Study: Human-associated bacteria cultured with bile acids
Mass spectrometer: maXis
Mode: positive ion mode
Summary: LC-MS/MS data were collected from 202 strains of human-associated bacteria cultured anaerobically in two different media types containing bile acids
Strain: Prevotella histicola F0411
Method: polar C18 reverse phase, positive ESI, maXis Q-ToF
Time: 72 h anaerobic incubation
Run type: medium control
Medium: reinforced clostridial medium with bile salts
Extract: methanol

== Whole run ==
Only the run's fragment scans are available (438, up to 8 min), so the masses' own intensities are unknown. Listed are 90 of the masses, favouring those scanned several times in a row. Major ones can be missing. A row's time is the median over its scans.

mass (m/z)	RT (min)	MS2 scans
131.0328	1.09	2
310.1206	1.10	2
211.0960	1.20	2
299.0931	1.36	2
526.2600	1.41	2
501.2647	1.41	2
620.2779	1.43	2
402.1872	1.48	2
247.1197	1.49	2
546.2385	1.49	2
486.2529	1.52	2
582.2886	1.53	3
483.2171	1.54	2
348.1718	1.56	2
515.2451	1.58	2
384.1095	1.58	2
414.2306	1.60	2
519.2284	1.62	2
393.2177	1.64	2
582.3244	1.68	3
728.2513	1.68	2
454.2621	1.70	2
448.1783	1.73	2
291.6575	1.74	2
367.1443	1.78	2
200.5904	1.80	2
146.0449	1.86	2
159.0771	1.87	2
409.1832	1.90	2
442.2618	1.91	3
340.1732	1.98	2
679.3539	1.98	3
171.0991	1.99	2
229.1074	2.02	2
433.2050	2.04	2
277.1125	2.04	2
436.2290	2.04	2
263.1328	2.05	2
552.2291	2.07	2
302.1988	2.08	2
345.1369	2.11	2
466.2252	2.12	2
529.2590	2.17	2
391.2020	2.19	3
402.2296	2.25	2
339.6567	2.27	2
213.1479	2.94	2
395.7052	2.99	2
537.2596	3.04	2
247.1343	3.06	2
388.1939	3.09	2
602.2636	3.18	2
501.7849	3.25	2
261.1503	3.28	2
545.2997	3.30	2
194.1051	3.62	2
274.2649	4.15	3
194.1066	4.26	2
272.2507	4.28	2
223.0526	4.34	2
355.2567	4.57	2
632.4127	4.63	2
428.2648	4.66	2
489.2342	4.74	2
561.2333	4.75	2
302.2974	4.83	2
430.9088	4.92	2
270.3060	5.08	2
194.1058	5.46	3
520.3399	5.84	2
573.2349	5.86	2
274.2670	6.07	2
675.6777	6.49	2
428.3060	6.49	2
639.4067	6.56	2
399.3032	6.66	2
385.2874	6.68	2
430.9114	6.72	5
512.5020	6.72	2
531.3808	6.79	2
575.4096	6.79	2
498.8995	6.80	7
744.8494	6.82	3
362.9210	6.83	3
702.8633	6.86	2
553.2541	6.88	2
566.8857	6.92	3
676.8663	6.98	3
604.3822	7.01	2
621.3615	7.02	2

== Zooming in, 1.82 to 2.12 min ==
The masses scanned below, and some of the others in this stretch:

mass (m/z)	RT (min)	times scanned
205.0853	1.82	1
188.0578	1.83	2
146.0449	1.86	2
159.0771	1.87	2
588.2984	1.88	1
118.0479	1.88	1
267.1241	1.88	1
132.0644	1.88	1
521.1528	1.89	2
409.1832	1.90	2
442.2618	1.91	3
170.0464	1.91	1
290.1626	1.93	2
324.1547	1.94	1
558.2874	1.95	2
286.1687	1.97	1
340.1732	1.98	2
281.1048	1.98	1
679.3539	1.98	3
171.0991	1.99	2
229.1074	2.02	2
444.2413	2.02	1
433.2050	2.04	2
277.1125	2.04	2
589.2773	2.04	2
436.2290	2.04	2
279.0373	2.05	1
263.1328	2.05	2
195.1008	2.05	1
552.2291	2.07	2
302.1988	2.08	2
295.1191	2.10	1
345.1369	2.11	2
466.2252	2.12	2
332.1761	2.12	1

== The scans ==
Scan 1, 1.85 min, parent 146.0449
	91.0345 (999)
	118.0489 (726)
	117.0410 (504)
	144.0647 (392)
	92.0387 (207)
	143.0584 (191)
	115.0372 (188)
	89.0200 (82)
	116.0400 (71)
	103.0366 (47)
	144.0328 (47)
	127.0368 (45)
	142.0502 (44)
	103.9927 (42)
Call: Neutral losses: CO to 118.0489. Low-mass fragments fit 118.0489 C4H8NO3+. No formula scored well. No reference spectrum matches.

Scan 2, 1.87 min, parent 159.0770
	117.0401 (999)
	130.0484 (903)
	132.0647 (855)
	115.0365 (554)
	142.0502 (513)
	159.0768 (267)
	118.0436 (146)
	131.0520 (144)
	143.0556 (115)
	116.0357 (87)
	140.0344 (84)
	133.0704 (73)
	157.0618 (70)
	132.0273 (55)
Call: Neutral losses: NH3 to 142.0502. Ion formula probably C6H11N2O3+. This spectrum alone may not be enough to confirm it.

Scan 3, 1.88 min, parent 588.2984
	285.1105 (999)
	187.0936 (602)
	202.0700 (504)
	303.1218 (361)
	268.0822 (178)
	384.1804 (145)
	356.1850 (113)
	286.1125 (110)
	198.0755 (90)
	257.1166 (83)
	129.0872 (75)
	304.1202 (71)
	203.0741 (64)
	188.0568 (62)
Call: Ion formula probably C24H42N7O10+. This scan alone may not settle the call.

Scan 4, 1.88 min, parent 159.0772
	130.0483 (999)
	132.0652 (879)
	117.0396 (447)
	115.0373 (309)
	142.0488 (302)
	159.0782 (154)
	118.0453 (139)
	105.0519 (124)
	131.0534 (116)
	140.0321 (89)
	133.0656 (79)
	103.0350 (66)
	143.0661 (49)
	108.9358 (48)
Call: Neutral losses: HCN to 132.0652. Low-mass fragments fit 132.0652 C5H10NO3+. No formula scored well. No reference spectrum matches.

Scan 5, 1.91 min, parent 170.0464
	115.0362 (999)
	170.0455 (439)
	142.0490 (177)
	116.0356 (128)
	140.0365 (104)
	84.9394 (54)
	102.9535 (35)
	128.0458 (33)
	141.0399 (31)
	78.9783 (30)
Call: Neutral losses: CH2O to 140.0365. No formula scored well. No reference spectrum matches.

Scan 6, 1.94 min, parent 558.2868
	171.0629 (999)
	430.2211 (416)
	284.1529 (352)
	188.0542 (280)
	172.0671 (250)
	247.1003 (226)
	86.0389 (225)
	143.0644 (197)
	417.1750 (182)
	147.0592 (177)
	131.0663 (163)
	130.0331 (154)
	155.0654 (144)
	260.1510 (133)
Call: Ion formula probably C23H40N7O9+. This scan alone may not settle the call.

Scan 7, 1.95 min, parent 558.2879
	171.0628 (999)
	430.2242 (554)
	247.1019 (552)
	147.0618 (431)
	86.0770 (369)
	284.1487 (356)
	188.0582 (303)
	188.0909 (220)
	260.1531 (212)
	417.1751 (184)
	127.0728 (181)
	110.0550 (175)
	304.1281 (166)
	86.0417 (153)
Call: Ion formula probably C23H40N7O9+. This scan alone may not settle the call.

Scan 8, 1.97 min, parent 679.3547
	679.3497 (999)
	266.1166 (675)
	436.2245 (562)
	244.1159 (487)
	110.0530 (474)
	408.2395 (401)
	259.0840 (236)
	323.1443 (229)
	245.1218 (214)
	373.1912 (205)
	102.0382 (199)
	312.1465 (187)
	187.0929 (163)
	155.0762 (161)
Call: Ion formula probably C29H47N10O9+. This scan alone may not settle the call.
Structure candidates for C29H46N10O9 [M+H]+, most likely first: CC(C)CC(NC(=O)CNC(=O)C(CCC(N)=O)NC(=O)C(N)Cc1cnc[nH]1)C(=O)N1CCCC1C(=O)NC(CCC(N)=O)C(=O)O (0.20); CC(NC(=O)C(NC(=O)C(Cc1cnc[nH]1)NC(=O)C(N)CCC(N)=O)C(C)C)C(=O)N1CCCC1C(=O)NC(CCC(N)=O)C(=O)O (in silico) (0.03); not listed (0.77)

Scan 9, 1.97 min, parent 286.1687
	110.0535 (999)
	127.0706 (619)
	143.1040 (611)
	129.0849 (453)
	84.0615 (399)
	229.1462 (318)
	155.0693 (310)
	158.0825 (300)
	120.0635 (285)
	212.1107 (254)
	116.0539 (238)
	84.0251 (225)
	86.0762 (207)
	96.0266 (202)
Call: No formula scored well. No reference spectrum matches.

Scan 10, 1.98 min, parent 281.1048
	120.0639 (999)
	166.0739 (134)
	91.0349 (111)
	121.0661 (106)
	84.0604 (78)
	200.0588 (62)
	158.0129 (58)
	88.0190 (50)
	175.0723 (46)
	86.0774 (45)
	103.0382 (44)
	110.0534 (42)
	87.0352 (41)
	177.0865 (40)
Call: Probably not a sample metabolite as such: magnesium adduct ion, MgC11H19N3O2S+.

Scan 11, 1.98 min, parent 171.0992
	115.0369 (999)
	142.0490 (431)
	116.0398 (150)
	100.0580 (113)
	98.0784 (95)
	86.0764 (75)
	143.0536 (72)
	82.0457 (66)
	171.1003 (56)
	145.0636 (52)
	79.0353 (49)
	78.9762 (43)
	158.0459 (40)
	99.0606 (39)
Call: Neutral losses: C4H8 to 115.0369. Ion formula probably C7H16NaO3+.
Structure candidates for C7H16O3 [M+Na]+, most likely first: 3-[(2-methylpropan-2-yl)oxy]propane-1,2-diol, CC(C)(C)OCC(O)CO (0.29); 2-[(2-methylpropan-2-yl)oxy]propane-1,3-diol, CC(C)(C)OC(CO)CO (0.06); not listed (0.65)

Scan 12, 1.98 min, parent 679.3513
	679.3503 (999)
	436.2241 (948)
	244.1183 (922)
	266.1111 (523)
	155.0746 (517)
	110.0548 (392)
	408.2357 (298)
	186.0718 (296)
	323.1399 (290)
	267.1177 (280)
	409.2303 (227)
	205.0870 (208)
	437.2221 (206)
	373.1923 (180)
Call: Ion formula probably C29H47N10O9+. This scan alone may not settle the call.
Structure candidates for C29H46N10O9 [M+H]+, most likely first: CC(C)CC(NC(=O)CNC(=O)C(CCC(N)=O)NC(=O)C(N)Cc1cnc[nH]1)C(=O)N1CCCC1C(=O)NC(CCC(N)=O)C(=O)O (0.25); CC(NC(=O)C(NC(=O)C(Cc1cnc[nH]1)NC(=O)C(N)CCC(N)=O)C(C)C)C(=O)N1CCCC1C(=O)NC(CCC(N)=O)C(=O)O (in silico) (0.03); not listed (0.72)

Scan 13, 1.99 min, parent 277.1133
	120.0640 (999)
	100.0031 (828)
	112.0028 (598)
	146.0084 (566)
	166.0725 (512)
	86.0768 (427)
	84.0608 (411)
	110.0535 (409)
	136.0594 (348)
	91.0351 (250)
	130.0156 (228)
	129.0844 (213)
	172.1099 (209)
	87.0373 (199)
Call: Low-mass fragments fit 112.0028 C4H2NO3+, 100.0031 C3H2NO3+. No formula scored well. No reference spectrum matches.

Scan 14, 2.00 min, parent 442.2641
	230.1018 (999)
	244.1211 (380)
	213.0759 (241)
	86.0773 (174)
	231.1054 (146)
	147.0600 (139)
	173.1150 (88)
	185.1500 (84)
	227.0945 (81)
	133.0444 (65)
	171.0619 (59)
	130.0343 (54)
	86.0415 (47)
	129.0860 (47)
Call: Ion formula probably C20H36N5O6+. This scan alone may not settle the call.

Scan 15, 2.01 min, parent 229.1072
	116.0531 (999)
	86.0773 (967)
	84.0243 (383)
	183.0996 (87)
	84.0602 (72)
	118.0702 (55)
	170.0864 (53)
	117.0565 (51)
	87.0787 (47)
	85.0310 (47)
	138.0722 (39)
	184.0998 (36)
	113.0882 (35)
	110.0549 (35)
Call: Ion formula probably C11H17O5+. Possibly formed in the source. Much of the strong signal is not assigned to this ion.

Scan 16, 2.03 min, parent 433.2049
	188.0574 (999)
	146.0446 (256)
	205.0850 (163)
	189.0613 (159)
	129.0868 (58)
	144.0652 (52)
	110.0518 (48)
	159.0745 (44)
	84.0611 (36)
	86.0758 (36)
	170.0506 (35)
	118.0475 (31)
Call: Ion formula probably C19H30N4NaO6+. This ion alone may not settle the call.

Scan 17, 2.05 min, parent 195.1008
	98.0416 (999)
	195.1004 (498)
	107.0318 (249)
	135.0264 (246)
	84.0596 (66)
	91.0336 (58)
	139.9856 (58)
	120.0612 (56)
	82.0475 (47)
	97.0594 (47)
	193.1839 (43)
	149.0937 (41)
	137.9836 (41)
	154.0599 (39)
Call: Ion formula probably C11H15O3+. This scan alone may not settle the call. Much of the strong signal is not assigned to this ion.

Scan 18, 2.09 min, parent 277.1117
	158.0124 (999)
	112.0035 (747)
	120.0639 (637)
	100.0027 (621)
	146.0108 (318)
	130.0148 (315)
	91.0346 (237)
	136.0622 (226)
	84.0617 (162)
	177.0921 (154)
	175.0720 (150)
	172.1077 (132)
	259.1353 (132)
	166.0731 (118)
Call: No formula scored well. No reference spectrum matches.

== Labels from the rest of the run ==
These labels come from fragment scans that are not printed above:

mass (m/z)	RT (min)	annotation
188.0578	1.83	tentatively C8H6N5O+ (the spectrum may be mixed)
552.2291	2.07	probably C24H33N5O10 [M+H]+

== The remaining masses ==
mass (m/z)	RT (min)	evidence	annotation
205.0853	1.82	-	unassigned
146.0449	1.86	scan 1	unassigned
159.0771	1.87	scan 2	tentatively C6H11N2O3+
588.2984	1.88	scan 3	tentatively C24H42N7O10+
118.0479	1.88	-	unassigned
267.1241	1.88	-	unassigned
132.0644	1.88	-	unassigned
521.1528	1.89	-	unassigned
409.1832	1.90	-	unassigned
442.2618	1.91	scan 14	tentatively C20H36N5O6+
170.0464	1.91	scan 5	unassigned
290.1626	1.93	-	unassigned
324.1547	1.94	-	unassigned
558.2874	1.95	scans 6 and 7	tentatively C23H40N7O9+
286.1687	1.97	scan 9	unassigned
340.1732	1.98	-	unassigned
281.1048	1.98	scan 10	probably a magnesium adduct ion
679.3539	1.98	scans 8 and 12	tentatively C29H47N10O9+
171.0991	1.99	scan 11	tentatively C7H16NaO3+
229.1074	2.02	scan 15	tentatively C11H17O5+ (the spectrum may be mixed)
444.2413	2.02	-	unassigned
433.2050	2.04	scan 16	tentatively C19H30N4NaO6+
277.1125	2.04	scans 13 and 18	unassigned
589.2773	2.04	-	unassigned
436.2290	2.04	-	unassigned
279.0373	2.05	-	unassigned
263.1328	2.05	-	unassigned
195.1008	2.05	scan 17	tentatively C11H15O3+ (the spectrum may be mixed)
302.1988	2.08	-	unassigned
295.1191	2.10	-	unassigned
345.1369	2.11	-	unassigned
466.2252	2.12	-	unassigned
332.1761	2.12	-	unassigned